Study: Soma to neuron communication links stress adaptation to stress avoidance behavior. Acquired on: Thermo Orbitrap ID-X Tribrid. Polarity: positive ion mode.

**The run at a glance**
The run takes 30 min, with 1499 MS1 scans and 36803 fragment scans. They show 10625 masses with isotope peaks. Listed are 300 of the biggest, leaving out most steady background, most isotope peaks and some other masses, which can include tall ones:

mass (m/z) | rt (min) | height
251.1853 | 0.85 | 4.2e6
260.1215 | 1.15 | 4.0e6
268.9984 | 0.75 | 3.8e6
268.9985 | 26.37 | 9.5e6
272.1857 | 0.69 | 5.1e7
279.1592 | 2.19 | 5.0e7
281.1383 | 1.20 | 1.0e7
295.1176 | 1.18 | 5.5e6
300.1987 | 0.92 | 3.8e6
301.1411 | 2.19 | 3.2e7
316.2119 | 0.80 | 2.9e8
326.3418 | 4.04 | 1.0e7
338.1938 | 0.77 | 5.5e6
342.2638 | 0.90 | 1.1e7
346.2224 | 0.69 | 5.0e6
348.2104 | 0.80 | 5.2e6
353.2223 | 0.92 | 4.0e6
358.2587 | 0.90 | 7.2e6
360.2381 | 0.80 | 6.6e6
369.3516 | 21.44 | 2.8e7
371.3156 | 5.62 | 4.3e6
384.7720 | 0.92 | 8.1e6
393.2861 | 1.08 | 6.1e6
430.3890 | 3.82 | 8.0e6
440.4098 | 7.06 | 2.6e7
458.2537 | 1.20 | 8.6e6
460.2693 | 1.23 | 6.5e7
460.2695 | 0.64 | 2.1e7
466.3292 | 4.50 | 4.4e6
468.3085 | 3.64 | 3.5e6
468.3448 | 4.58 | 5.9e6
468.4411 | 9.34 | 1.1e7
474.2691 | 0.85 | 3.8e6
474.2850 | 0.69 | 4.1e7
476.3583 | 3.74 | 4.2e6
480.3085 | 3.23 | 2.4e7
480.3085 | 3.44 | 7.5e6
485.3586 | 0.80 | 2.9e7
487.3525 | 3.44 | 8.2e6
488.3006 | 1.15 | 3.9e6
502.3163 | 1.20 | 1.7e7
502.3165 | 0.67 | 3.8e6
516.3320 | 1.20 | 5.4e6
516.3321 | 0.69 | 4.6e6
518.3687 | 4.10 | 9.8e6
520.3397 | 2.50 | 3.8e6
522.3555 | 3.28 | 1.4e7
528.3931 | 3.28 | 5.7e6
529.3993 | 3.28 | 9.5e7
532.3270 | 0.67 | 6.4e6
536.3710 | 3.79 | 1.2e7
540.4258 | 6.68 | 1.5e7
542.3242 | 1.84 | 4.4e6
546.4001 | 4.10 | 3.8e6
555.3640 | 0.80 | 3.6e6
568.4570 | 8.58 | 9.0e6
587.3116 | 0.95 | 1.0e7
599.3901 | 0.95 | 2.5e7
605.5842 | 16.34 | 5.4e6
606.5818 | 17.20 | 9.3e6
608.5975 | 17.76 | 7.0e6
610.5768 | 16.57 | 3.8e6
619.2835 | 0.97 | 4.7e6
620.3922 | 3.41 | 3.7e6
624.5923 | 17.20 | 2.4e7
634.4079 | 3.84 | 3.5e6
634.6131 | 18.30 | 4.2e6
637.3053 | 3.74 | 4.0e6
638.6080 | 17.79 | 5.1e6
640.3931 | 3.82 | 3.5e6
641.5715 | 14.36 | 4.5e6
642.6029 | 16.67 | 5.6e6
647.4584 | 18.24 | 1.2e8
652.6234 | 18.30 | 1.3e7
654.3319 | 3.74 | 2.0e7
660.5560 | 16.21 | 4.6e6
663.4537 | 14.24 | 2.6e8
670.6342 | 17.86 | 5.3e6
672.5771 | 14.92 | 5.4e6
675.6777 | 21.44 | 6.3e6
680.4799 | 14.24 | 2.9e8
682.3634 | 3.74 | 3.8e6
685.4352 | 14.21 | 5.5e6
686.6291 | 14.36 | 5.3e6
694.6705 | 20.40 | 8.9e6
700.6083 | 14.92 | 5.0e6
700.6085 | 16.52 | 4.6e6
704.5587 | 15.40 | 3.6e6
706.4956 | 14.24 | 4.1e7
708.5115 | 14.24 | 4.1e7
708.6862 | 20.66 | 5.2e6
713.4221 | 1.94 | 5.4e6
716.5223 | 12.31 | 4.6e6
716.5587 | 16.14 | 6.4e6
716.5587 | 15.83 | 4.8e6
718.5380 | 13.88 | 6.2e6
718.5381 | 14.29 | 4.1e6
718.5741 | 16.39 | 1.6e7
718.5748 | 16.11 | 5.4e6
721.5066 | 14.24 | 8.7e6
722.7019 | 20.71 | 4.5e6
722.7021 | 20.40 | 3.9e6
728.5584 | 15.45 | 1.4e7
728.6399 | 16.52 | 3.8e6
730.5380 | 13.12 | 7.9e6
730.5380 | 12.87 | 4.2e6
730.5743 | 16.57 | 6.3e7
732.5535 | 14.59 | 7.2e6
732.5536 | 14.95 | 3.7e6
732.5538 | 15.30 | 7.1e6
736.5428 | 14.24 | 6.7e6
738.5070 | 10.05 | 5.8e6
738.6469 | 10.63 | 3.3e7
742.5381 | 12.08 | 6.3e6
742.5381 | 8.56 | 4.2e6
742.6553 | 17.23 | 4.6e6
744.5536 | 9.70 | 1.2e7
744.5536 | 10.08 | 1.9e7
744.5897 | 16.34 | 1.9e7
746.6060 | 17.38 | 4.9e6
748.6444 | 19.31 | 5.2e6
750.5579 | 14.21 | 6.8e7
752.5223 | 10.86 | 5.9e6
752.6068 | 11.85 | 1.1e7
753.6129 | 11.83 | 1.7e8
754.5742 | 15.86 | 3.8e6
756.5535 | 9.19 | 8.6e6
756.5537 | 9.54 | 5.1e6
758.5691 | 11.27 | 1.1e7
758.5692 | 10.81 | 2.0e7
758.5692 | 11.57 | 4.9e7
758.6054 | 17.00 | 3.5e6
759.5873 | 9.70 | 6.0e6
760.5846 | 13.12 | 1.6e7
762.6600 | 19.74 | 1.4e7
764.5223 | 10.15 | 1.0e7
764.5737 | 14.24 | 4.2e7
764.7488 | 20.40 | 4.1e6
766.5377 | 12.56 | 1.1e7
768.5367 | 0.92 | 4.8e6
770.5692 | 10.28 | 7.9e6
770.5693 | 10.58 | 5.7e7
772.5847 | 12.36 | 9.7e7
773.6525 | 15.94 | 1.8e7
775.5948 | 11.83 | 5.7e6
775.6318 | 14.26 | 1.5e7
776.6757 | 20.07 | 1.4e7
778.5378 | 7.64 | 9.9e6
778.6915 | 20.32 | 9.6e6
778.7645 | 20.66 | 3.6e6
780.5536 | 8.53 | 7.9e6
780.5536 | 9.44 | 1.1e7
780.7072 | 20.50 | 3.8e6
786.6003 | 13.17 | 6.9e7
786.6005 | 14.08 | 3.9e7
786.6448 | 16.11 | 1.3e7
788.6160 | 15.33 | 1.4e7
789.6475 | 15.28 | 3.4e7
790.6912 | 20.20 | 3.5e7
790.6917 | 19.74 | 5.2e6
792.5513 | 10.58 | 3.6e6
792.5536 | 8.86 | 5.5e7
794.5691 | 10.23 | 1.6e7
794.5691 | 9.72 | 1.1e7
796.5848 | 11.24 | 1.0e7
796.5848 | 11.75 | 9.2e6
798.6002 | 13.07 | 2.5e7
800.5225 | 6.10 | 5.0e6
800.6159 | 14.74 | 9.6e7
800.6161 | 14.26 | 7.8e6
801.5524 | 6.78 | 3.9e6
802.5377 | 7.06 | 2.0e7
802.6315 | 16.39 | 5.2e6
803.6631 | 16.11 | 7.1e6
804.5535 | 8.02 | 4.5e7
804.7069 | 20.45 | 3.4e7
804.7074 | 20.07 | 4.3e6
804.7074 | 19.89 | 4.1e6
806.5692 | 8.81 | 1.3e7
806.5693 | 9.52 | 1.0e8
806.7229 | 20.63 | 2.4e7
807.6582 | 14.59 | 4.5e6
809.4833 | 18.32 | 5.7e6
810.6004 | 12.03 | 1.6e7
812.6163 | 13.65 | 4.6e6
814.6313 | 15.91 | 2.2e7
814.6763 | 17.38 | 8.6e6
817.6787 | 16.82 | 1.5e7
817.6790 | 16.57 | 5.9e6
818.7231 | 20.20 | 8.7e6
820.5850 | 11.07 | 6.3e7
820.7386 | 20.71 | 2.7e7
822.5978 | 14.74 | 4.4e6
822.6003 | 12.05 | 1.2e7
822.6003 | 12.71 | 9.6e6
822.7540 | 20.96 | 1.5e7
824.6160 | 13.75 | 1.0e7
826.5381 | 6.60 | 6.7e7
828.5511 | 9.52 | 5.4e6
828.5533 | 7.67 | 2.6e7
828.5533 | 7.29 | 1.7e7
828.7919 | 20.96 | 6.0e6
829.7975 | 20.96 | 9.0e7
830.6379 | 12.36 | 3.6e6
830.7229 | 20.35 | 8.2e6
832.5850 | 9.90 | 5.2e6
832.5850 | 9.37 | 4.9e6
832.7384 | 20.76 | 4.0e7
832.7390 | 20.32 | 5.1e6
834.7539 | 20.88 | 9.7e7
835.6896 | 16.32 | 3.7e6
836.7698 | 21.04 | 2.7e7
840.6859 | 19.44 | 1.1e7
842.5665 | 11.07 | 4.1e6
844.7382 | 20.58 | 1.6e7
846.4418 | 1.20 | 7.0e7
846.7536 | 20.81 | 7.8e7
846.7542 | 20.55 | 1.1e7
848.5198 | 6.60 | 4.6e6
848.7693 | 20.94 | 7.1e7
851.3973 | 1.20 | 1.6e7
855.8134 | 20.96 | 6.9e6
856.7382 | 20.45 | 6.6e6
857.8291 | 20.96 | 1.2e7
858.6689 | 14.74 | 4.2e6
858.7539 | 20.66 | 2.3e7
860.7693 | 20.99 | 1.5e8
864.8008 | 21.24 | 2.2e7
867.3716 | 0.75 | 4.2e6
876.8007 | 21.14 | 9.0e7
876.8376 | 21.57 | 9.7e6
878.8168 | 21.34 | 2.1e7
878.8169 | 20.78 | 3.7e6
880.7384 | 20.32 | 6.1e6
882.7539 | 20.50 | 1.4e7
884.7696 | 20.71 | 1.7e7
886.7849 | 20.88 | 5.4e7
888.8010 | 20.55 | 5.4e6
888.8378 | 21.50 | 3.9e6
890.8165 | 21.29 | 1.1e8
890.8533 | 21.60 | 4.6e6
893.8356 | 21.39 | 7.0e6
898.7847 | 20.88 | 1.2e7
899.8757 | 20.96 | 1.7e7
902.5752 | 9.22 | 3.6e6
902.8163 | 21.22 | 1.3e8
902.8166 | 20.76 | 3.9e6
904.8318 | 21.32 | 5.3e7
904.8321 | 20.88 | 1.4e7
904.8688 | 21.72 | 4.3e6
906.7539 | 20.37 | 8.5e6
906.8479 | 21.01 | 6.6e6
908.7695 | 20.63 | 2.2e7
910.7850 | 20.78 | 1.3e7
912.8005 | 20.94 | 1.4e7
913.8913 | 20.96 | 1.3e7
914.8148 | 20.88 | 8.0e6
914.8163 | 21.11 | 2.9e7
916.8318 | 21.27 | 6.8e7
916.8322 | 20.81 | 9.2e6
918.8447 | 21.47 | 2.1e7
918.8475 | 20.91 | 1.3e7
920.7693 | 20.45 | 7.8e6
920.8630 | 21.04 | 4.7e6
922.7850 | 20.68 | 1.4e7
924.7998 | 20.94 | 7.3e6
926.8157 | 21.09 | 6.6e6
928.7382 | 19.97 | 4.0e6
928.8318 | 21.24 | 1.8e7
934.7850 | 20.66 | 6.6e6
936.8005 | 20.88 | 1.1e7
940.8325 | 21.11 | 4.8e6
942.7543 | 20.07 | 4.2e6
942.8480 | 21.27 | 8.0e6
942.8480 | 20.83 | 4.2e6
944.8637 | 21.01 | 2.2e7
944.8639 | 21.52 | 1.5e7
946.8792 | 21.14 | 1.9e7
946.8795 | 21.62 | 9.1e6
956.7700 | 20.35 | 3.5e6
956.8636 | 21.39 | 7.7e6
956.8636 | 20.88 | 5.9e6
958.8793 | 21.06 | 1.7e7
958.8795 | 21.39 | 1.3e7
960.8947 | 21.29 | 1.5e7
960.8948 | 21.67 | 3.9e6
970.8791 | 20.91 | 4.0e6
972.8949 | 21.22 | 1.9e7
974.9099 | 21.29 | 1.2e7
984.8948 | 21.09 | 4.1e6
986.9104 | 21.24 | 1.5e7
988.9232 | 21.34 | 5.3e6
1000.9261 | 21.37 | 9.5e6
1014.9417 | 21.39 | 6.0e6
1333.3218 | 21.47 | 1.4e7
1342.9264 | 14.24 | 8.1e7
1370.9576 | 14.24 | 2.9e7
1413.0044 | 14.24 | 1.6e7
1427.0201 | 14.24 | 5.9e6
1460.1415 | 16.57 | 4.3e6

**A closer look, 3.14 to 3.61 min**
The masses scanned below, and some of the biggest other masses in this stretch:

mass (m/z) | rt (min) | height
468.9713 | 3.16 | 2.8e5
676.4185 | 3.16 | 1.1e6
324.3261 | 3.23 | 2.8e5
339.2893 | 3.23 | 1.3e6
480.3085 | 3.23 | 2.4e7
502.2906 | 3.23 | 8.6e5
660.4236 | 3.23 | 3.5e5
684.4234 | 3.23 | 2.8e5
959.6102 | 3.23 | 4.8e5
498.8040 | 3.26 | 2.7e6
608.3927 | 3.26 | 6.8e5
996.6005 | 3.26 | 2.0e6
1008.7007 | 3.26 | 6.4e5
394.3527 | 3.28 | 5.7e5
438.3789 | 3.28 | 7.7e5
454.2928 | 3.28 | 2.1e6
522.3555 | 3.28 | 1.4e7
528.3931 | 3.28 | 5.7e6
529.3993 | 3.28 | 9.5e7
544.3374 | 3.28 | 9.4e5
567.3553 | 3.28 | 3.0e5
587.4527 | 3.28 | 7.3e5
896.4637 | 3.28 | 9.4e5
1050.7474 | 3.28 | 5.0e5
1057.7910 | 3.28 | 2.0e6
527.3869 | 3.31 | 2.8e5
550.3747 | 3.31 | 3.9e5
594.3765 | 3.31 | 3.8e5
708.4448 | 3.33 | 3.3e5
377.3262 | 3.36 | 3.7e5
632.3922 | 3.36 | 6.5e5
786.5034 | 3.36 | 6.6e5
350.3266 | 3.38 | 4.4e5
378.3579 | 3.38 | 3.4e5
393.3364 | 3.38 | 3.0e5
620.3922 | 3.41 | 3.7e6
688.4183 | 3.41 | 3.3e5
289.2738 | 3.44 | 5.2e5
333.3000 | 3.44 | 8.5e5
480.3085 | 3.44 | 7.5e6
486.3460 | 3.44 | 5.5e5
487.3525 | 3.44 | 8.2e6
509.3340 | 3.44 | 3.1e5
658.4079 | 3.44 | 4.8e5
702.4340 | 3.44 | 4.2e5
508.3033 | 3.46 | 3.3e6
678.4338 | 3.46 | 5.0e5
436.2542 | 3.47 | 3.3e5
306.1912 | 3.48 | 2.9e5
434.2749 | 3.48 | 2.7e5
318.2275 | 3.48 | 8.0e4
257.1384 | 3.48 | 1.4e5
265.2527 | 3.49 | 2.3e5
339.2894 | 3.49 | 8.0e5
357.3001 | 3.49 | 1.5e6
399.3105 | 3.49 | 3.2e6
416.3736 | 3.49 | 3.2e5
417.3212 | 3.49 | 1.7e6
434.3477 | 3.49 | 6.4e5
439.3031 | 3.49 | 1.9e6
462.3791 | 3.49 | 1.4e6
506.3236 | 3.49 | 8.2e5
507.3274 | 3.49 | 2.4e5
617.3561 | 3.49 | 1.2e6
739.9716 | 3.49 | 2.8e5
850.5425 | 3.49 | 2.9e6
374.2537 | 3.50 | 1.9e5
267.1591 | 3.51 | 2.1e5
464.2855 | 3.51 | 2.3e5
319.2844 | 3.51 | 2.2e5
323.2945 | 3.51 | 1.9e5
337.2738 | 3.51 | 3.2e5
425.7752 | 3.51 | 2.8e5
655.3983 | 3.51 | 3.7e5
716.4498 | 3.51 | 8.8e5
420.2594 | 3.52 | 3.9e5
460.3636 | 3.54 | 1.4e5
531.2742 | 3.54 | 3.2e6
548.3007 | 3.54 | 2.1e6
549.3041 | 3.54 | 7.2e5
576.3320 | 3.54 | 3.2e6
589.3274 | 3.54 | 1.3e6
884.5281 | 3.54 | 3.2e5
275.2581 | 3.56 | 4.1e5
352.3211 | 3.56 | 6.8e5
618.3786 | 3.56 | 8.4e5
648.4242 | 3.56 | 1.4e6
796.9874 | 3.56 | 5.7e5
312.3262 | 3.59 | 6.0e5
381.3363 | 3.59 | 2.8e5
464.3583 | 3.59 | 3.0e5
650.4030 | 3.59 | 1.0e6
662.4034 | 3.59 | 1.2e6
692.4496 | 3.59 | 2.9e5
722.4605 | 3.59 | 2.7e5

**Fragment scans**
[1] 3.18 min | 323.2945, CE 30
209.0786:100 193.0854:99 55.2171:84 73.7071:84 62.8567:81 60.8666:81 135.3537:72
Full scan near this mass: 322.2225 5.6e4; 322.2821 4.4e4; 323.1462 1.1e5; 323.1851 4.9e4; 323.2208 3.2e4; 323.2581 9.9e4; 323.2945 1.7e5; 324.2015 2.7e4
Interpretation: The ion is C21H39O2+. This scan alone may not settle the call. Some main peaks are unassigned, so the spectrum may be mixed. The spectrum may be mixed.

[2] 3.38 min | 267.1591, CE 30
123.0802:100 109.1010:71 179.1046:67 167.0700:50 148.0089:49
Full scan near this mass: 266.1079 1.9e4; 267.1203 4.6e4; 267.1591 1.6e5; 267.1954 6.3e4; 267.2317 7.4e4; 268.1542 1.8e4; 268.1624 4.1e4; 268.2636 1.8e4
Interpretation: The ion is C15H23O4+. (p = 0.97).
Peak assignments: 109.1010 C8H13+; 123.0802 C8H11O+; 167.0700 C9H11O3+

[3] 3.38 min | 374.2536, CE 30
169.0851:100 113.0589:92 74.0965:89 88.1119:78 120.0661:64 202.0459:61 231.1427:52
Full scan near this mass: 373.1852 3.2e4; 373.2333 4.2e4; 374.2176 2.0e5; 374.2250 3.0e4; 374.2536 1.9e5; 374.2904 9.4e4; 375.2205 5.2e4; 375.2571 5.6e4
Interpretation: Tentative composition C19H36NO6+. This scan alone may not settle the call. (p = 0.88) The spectrum may be mixed.
Peak assignments: 74.0965 C4H12N+; 88.1119 C5H14N+; 113.0589 C6H9O2+; 120.0661 C4H10NO3+; 169.0851 C9H13O3+; 202.0459 C8H10O6+•

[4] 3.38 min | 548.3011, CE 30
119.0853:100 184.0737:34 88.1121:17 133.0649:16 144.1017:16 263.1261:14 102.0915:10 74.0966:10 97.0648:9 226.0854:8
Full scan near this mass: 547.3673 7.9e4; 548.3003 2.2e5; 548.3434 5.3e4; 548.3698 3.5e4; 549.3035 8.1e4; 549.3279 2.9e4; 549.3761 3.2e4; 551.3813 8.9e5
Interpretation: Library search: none. No formula scored well. By mass alone: 144.1017 C7H14NO2+, 119.0853 C9H11+, 102.0915 C5H12NO+, 97.0648 C6H9O+, 88.1121 C5H14N+, 74.0966 C4H12N+.

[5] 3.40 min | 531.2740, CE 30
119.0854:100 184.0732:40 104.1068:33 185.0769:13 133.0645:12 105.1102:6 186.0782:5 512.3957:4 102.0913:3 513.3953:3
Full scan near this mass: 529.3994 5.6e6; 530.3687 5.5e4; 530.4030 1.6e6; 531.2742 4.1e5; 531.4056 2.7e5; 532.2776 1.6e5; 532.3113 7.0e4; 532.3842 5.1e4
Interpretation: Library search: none. Tentative formulas, best first: C25H43N2O8S+ 0.16. By mass alone: 119.0854 C9H11+, 104.1068 C5H14NO+.

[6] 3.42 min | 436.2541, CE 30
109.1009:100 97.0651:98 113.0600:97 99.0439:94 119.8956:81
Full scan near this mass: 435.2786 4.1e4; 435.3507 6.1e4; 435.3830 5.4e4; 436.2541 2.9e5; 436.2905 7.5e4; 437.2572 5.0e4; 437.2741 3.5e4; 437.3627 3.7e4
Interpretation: Tentative composition C20H38NO9+. This spectrum alone may not be enough to confirm it. (p = 0.66).
Peak assignments: 97.0651 C6H9O+; 99.0439 C5H7O2+; 109.1009 C8H13+; 113.0600 C6H9O2+

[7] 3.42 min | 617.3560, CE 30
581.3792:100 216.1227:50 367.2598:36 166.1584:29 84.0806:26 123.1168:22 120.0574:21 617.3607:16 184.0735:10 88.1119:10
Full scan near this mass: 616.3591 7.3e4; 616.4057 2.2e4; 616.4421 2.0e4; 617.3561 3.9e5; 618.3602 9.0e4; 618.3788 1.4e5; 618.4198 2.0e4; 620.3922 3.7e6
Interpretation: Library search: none. No formula scored well. Losses from the precursor: HCl to 581.3792. By mass alone: 166.1584 C11H20N+, 123.1168 C9H15+, 88.1119 C5H14N+, 84.0806 C5H10N+.

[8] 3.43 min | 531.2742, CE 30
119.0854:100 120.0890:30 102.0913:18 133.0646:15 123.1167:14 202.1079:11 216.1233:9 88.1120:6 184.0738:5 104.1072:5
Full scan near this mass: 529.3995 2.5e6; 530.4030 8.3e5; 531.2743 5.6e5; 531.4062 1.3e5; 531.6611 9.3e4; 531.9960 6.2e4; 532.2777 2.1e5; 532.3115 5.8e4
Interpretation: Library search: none. No formula scored well. By mass alone: 123.1167 C9H15+, 119.0854 C9H11+, 104.1072 C5H14NO+, 102.0913 C5H12NO+, 88.1120 C5H14N+.

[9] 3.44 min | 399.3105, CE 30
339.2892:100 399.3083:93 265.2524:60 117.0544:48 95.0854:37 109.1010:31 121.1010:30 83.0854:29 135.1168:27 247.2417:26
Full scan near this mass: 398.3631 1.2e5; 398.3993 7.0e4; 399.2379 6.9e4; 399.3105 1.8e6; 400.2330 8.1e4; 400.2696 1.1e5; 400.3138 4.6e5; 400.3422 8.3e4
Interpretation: Tentative composition C23H43O5+.
Peak assignments: 83.0854 C6H11+; 95.0854 C7H11+; 109.1010 C8H13+; 117.0544 C5H9O3+; 121.1010 C9H13+; 135.1168 C10H15+; 247.2417 C18H31+; 265.2524 C18H33O+; 339.2892 C21H39O3+; 399.3083 precursor

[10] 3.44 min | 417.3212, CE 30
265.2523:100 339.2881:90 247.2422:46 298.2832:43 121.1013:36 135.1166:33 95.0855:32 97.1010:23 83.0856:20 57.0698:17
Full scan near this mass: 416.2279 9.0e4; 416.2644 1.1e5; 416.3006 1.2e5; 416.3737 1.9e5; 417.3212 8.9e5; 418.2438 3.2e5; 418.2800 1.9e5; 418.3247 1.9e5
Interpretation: C23H45O6+; most likely C23H44O6 as [M+H]+. No structure assigned. (p = 0.97).
Peak assignments: 57.0698 C4H9+; 83.0856 C6H11+; 95.0855 C7H11+; 97.1010 C7H13+; 121.1013 C9H13+; 135.1166 C10H15+; 265.2523 C18H33O+; 339.2881 C21H39O3+

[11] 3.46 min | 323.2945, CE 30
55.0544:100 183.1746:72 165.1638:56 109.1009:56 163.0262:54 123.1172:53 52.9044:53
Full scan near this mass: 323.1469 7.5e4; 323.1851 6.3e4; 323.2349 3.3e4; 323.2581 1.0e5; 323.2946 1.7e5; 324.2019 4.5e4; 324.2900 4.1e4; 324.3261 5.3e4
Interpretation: Tentative composition C21H39O2+. (p = 0.83) The spectrum may be mixed.
Peak assignments: 55.0544 C4H7+; 109.1009 C8H13+; 123.1172 C9H15+; 165.1638 C12H21+; 183.1746 C12H23O+

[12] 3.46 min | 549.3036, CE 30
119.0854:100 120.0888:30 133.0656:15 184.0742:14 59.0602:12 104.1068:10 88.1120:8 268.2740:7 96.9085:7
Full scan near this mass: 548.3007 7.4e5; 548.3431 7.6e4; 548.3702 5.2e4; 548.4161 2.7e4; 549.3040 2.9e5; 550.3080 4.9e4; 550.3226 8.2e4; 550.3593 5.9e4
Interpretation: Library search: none. No formula scored well. By mass alone: 119.0854 C9H11+, 104.1068 C5H14NO+, 88.1120 C5H14N+, 59.0602 C2H7N2+.

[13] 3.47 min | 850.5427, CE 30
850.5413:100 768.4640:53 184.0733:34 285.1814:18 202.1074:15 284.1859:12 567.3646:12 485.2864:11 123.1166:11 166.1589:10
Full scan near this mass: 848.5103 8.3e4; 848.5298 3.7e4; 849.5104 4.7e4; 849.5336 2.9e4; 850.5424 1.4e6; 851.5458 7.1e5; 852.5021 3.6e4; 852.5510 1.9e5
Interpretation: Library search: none. No formula scored well. By mass alone: 166.1589 C11H20N+, 123.1166 C9H15+.

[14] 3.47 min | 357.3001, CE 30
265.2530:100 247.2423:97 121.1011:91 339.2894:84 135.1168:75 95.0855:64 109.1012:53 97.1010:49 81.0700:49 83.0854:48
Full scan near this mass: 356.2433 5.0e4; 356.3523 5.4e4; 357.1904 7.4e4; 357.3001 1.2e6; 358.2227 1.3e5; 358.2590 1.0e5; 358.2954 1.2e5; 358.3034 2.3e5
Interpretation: [M+H]+ of MG 18:1, C21H40O4; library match, given at the level the spectrum supports. Double-bond position and branching are not determined.
Peak assignments: 81.0700 C6H9+; 83.0854 C6H11+; 95.0855 C7H11+; 97.1010 C7H13+; 109.1012 C8H13+; 121.1011 C9H13+; 135.1168 C10H15+; 247.2423 C18H31+; 265.2530 C18H33O+; 339.2894 C21H39O3+

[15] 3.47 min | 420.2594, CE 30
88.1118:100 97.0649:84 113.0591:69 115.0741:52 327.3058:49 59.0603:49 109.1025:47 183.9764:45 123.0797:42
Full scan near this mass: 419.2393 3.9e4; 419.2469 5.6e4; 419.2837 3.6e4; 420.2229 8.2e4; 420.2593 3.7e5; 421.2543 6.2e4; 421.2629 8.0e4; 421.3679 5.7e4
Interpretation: Tentative composition C20H38NO8+. This scan alone may not settle the call. (p = 0.75).
Peak assignments: 88.1118 C5H14N+; 97.0649 C6H9O+; 113.0591 C6H9O2+; 123.0797 C8H11O+

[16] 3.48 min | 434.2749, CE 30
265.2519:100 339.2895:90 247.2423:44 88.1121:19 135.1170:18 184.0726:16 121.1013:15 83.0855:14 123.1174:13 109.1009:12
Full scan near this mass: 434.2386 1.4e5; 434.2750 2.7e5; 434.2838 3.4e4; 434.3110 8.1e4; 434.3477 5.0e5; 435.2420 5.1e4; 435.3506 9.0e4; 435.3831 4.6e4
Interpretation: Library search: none. No formula scored well. By mass alone: 135.1170 C10H15+, 121.1013 C9H13+, 109.1009 C8H13+, 88.1121 C5H14N+, 83.0855 C6H11+. The spectrum may be mixed.

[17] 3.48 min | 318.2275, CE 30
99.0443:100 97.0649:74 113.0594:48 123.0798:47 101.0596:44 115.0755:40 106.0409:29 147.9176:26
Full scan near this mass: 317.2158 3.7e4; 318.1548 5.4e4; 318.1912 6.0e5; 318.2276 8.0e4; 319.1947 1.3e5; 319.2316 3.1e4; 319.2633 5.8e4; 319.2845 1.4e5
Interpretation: Tentative composition C16H32NO5+. (p = 0.83) The spectrum may be mixed.
Peak assignments: 97.0649 C6H9O+; 99.0443 C5H7O2+; 101.0596 C5H9O2+; 106.0409 C7H6O+•; 113.0594 C6H9O2+; 115.0755 C6H11O2+; 123.0798 C8H11O+

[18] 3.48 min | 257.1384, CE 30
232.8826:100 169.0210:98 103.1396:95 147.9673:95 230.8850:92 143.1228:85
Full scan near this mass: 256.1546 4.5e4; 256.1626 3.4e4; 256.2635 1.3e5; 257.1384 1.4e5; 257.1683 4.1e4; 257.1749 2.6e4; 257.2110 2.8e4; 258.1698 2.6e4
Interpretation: The ion is C13H21O5+. This ion alone may not settle the call. Some main peaks are unassigned, so the spectrum may be mixed.

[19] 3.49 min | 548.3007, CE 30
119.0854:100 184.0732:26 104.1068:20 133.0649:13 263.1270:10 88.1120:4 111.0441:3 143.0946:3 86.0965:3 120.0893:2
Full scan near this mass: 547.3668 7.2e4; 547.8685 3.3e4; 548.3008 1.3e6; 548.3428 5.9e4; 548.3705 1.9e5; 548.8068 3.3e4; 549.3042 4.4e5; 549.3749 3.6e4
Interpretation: Tentative composition C33H42NO6+. (p = 0.57).
Peak assignments: 119.0854 C9H11+; 133.0649 C9H9O+; 263.1270 C15H19O4+

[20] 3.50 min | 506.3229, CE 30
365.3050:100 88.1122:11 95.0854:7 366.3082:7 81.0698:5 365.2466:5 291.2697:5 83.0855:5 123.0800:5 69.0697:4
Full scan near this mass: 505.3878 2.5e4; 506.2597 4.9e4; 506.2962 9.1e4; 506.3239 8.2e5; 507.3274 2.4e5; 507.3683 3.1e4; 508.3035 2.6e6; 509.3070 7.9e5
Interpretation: LPE 20:2, C25H48NO7P, [M+H]+; lysophosphatidylethanolamine by its class-specific fragments.
Peak assignments: 69.0697 C5H9+; 81.0698 C6H9+; 83.0855 C6H11+; 88.1122 C5H14N+; 95.0854 C7H11+; 123.0800 C8H11O+; 365.3050 C23H41O3+

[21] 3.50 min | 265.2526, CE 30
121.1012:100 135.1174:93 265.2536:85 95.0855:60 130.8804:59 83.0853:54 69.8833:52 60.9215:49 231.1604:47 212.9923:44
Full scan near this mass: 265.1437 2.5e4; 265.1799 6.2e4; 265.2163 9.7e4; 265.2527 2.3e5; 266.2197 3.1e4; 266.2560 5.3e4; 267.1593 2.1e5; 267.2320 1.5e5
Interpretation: Comes out with scan 14, which has this ion among its fragments, so it may be a piece broken off in the ion source. Going by this scan only: Tentative composition C18H33O+. (p = 0.84).
Peak assignments: 83.0853 C6H11+; 95.0855 C7H11+; 121.1012 C9H13+; 135.1174 C10H15+; 265.2536 precursor
Possible structures for C18H32O [M+H]+ (probability): 16% CC1C(C)(C)C2CCC3CC(C)(C)OC3C2C1(C)C; 8% CC1(C)CCCC2(C)C(CCCCO)C3CCC2C31; 6% CC(C)CCCC(C)C1CCC2C(=O)CCCC21C; 6% 6,10,14-trimethylpentadeca-5,9-dien-2-one, CC(=O)CCC=C(C)CCC=C(C)CCCC(C)C; 64% something else

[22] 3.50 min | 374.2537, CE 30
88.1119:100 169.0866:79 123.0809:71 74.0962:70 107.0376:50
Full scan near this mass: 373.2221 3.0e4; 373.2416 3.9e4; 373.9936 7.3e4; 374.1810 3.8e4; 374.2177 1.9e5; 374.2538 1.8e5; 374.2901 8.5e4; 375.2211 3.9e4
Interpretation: Tentative composition C19H36NO6+. This scan alone may not settle the call. (p = 0.88) The spectrum may be mixed.
Peak assignments: 74.0962 C4H12N+; 88.1119 C5H14N+; 123.0809 C8H11O+; 169.0866 C9H13O3+

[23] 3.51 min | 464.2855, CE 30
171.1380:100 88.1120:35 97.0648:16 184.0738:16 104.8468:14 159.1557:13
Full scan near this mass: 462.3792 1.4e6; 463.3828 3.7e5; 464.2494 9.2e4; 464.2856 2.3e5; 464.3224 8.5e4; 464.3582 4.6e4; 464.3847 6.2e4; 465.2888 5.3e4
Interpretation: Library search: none. No formula scored well. By mass alone: 171.1380 C10H19O2+, 97.0648 C6H9O+, 88.1120 C5H14N+. The spectrum may be mixed.

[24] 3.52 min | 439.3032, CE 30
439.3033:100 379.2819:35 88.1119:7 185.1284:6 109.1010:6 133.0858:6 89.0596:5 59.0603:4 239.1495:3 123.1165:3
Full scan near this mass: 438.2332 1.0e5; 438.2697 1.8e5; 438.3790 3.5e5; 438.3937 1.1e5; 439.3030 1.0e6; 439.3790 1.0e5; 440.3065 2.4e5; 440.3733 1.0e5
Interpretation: Elutes with scan 10, and the two masses fit one molecule, C23H44O6, as [M+H]+ there and [M+Na]+ here. The ion is then C23H44NaO6+.
Peak assignments: 109.1010 C8H13+; 123.1165 C9H15+; 239.1495 C10H23O6+; 379.2819 C21H40NaO4+; 439.3033 precursor

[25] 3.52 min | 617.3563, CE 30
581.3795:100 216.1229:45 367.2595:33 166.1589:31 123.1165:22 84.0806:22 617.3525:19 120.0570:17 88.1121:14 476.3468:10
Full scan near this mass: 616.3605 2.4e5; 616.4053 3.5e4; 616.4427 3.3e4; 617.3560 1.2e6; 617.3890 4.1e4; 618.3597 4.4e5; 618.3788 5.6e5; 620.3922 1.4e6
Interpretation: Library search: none. No formula scored well. Losses from the precursor: HCl to 581.3795. By mass alone: 166.1589 C11H20N+, 123.1165 C9H15+, 88.1121 C5H14N+, 84.0806 C5H10N+.

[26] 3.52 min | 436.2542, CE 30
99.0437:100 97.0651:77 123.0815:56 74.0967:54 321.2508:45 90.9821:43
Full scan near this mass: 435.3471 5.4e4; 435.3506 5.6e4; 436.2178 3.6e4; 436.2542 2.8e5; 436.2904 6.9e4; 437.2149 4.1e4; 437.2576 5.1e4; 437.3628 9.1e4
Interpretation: Tentative composition C20H38NO9+. This spectrum alone may not be enough to confirm it. (p = 0.64).
Peak assignments: 97.0651 C6H9O+; 99.0437 C5H7O2+

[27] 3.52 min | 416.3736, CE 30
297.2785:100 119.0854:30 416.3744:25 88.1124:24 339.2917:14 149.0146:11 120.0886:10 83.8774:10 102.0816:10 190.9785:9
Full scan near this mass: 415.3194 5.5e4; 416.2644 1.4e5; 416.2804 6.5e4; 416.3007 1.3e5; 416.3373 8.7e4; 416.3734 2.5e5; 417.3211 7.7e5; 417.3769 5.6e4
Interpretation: Tentative composition C24H50NO4+. (p = 0.66) The spectrum may be mixed.
Peak assignments: 88.1124 C5H14N+; 119.0854 C9H11+; 297.2785 C19H37O2+; 416.3744 precursor
Possible structures for C24H46O4 [M+NH4]+ (probability): 13% Dilauroyl peroxide, CCCCCCCCCCCC(=O)OOC(=O)CCCCCCCCCCC; 87% something else

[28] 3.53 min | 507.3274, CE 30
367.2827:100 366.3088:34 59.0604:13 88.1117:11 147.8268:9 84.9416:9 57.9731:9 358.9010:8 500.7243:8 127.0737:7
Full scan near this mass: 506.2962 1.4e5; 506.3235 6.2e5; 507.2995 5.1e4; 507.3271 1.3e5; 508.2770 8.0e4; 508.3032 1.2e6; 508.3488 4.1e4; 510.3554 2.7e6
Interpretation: Probably LPE 20:2, C25H48NO7P, as [M+H]+. The selected precursor is its M+1 isotope peak. (p = 0.83)

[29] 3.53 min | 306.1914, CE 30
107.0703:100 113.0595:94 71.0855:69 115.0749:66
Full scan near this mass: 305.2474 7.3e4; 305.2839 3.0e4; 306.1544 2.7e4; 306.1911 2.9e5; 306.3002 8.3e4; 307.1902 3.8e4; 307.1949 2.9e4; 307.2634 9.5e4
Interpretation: Tentative composition C14H28NO6+. (p = 0.71).
Peak assignments: 71.0855 C5H11+; 107.0703 C4H11O3+; 113.0595 C6H9O2+; 115.0749 C6H11O2+

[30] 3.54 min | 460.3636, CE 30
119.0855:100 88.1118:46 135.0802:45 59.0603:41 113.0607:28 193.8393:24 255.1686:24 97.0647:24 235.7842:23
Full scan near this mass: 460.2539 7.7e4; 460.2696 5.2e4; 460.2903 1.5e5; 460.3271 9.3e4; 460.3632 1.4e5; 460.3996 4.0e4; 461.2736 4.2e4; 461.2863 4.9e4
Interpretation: Tentative composition C25H50NO6+. This spectrum alone may not be enough to confirm it. (p = 0.84) The spectrum may be mixed.
Peak assignments: 97.0647 C6H9O+; 119.0855 C9H11+; 135.0802 C9H11O+

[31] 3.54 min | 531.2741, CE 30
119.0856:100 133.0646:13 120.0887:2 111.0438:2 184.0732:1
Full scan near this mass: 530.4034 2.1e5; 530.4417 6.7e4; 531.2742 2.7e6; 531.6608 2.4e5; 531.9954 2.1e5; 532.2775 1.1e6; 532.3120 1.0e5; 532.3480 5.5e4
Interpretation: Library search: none. Tentative formulas, best first: C33H39O6+ 0.80. Top candidate: [M+H]+ of C33H38O6. If C33H39O6+: fragments: 133.0646 C9H9O+, 119.0856 C9H11+.

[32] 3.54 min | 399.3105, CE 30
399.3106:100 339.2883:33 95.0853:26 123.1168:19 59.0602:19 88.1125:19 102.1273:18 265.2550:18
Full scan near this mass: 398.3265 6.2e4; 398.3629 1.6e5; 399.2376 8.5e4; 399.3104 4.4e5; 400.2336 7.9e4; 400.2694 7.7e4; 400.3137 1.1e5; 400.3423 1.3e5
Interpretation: Appears at about the same time as scan 10, and the two masses fit one molecule, C23H44O6, as [M+H]+ there and [M+H-H2O]+ here. The ion is then C23H43O5+.
Peak assignments: 95.0853 C7H11+; 123.1168 C9H15+; 339.2883 C21H39O3+; 399.3106 precursor

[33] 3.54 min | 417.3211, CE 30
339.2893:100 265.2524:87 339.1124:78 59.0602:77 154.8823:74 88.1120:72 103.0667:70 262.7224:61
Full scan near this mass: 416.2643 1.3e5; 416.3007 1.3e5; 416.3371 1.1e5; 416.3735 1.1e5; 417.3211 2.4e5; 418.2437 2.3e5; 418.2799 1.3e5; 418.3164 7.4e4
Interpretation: The ion is C23H45O6+. This ion alone may not settle the call. Some main peaks are unassigned, so the spectrum may be mixed.

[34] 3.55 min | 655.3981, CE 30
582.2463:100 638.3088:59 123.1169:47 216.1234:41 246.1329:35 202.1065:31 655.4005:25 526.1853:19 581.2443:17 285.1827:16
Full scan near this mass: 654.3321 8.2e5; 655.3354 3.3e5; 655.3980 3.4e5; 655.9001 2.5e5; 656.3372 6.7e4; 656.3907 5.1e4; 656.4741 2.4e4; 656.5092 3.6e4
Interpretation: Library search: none. No formula scored well. By mass alone: 123.1169 C9H15+. The spectrum may be mixed.

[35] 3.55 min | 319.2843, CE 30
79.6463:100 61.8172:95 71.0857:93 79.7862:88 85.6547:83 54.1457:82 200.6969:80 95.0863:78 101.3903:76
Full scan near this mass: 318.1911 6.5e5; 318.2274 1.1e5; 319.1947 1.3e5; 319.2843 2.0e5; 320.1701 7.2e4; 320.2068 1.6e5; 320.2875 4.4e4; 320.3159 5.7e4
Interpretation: The ion is C18H39O4+. This scan alone may not settle the call. Some main peaks are unassigned, so the spectrum may be mixed. The spectrum may be mixed.

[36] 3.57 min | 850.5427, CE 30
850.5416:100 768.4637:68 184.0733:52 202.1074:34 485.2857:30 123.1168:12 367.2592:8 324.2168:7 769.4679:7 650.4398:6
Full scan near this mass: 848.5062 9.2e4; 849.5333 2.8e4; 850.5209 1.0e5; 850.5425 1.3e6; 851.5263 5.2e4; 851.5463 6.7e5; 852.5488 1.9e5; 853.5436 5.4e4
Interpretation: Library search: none. No formula scored well. By mass alone: 123.1168 C9H15+.

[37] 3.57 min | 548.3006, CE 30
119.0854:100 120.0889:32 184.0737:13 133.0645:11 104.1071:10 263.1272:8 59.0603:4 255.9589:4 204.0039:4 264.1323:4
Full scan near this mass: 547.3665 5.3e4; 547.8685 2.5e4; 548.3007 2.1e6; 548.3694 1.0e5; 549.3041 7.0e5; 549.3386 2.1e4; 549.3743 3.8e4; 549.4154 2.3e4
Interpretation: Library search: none. No formula scored well. By mass alone: 119.0854 C9H11+, 104.1071 C5H14NO+.

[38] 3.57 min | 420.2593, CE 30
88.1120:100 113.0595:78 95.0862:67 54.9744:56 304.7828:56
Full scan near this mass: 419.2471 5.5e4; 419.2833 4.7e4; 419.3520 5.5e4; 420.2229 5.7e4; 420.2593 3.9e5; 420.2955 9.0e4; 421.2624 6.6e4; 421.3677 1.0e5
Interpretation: Tentative composition C20H38NO8+. This scan alone may not settle the call. (p = 0.75).
Peak assignments: 88.1120 C5H14N+; 95.0862 C7H11+; 113.0595 C6H9O2+

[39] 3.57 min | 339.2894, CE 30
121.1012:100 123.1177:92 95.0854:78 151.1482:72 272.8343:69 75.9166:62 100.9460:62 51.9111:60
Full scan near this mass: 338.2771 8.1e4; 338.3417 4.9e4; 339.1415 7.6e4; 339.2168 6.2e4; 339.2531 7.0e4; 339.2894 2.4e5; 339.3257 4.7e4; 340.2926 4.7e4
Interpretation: Tentative composition C21H39O3+. Possibly formed in the source. The spectrum may be mixed.

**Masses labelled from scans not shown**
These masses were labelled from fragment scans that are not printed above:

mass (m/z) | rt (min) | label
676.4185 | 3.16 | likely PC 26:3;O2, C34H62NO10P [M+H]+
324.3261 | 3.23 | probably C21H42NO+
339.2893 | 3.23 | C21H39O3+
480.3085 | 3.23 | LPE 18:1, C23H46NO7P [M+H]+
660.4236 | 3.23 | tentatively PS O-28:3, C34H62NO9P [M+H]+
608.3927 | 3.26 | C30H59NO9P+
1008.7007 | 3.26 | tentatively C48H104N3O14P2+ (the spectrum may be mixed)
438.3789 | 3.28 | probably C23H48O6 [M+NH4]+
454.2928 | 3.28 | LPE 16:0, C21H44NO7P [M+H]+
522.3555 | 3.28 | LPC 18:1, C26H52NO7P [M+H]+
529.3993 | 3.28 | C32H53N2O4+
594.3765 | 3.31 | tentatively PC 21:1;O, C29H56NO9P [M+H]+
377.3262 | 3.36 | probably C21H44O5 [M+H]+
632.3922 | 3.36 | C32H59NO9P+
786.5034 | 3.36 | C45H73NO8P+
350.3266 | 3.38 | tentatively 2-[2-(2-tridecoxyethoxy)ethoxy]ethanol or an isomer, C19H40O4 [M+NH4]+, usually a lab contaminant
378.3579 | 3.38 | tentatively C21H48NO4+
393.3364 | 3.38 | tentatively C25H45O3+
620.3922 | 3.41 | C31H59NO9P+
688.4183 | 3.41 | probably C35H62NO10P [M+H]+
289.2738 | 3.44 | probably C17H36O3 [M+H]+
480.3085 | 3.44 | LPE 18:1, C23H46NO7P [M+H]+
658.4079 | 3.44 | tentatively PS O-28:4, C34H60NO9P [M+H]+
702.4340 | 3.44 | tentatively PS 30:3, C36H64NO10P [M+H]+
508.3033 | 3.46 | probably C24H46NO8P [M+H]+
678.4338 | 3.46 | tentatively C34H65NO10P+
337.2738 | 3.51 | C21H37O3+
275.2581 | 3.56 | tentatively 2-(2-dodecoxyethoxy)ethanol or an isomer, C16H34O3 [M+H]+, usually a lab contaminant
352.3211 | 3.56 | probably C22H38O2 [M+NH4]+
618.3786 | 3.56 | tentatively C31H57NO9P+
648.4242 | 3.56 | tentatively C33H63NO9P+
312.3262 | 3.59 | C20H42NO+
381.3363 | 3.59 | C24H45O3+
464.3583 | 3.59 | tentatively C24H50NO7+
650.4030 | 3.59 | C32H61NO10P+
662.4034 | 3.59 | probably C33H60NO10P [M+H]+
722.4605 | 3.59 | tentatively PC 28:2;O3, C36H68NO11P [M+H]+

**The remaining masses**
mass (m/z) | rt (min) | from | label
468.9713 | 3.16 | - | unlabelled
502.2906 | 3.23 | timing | probably [M+Na]+ of the molecule that gives 480.3085 (LPE 18:1)
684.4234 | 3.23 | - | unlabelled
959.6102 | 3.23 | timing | probably [2M+H]+ of the molecule that gives 480.3085 (LPE 18:1)
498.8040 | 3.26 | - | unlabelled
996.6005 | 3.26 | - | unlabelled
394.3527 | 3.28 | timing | probably [M+NH4]+ of the molecule that gives 377.3262 (C21H44O5)
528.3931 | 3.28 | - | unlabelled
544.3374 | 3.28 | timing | probably [M+Na]+ of the molecule that gives 522.3555 (LPC 18:1)
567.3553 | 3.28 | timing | probably [M+K]+ of the molecule that gives 529.3993 (C32H52N2O4)
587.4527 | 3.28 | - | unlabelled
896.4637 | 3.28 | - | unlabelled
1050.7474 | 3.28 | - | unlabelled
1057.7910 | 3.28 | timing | probably [2M+H]+ of the molecule that gives 529.3993 (C32H52N2O4)
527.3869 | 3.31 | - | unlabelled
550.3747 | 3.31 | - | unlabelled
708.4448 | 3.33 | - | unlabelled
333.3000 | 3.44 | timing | probably [M+H]+ of the molecule that gives 350.3266 (tentatively 2-[2-(2-tridecoxyethoxy)ethoxy]ethanol or an isomer), usually a lab contaminant
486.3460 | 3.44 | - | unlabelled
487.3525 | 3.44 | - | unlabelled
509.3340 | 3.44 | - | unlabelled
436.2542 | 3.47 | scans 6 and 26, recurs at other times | tentatively C20H38NO9+ (perhaps background, or a peak's tail)
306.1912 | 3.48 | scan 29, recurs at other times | tentatively C14H28NO6+ (perhaps background, or a peak's tail)
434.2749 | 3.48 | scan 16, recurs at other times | unlabelled (perhaps background, or a peak's tail)
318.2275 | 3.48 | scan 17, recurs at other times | tentatively C16H32NO5+ (the spectrum may be mixed) (perhaps background, or a peak's tail)
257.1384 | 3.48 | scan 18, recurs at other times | probably C13H21O5+ (the spectrum may be mixed) (perhaps background, or a peak's tail)
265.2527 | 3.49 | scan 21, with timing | C18H33O+, probably an in-source fragment of the molecule that gives 357.3001 (putatively MG 18:1)
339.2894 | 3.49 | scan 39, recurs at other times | tentatively C21H39O3+ (the spectrum may be mixed) (perhaps background, or a peak's tail)
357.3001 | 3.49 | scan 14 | putatively MG 18:1, C21H40O4 [M+H]+
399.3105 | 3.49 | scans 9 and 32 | tentatively C23H43O5+
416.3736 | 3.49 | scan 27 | tentatively C24H50NO4+ (the spectrum may be mixed)
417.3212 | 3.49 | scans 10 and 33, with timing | probably [M+H]+ of the molecule that gives 439.3031 (C23H44O6)
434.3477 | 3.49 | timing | probably [M+NH4]+ of the molecule that gives 439.3031 (C23H44O6)
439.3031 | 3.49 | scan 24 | probably C23H44O6 [M+Na]+
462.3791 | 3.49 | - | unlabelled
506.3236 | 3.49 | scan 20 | LPE 20:2, C25H48NO7P [M+H]+
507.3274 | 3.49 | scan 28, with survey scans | probably an isotope peak of 506.3236
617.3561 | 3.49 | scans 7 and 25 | unlabelled
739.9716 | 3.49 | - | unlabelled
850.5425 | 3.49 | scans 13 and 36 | unlabelled
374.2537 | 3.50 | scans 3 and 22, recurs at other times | tentatively C19H36NO6+ (the spectrum may be mixed) (perhaps background, or a peak's tail)
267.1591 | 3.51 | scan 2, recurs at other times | C15H23O4+ (perhaps background, or a peak's tail)
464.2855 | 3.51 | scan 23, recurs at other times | unlabelled (perhaps background, or a peak's tail)
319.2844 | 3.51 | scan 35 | probably C18H39O4+ (the spectrum may be mixed)
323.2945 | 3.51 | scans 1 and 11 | probably C21H39O2+ (the spectrum may be mixed)
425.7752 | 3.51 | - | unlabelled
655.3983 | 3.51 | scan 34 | unlabelled
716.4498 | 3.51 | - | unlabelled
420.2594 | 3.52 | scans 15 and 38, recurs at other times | tentatively C20H38NO8+ (perhaps background, or a peak's tail)
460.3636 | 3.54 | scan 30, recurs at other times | tentatively C25H50NO6+ (the spectrum may be mixed) (perhaps background, or a peak's tail)
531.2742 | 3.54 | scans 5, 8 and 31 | unlabelled
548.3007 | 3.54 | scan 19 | tentatively C33H42NO6+
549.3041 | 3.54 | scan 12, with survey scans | probably an isotope peak of 548.3007
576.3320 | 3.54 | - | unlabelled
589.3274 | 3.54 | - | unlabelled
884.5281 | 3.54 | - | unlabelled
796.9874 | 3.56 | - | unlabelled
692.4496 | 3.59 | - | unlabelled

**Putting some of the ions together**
- At 3.23 min, 3 masses probably come from one molecule, LPE 18:1 (C23H46NO7P): 480.3085 [M+H]+, 502.2906 [M+Na]+ and 959.6102 [2M+H]+.
- At 3.28 min, 2 masses probably come from one molecule, LPC 18:1 (C26H52NO7P): 522.3555 [M+H]+ and 544.3374 [M+Na]+.
- At 3.28 min, 3 masses probably come from one molecule, C32H52N2O4: 529.3993 [M+H]+, 567.3553 [M+K]+ and 1057.7910 [2M+H]+.
- At 3.36 min, 2 masses probably come from one molecule, C21H44O5: 377.3262 [M+H]+ and 394.3527 [M+NH4]+.
- At 3.38 min, 2 masses probably come from one molecule, tentatively 2-[2-(2-tridecoxyethoxy)ethoxy]ethanol or an isomer (C19H40O4), usually a lab contaminant: 350.3266 [M+NH4]+ and 333.3000 [M+H]+.
- At 3.49 min, 2 masses probably come from one molecule, putatively MG 18:1 (C21H40O4): 357.3001 [M+H]+ and 265.2527 fragment.
- At 3.49 min, 3 masses probably come from one molecule, C23H44O6: 439.3031 [M+Na]+, 417.3212 [M+H]+ and 434.3477 [M+NH4]+.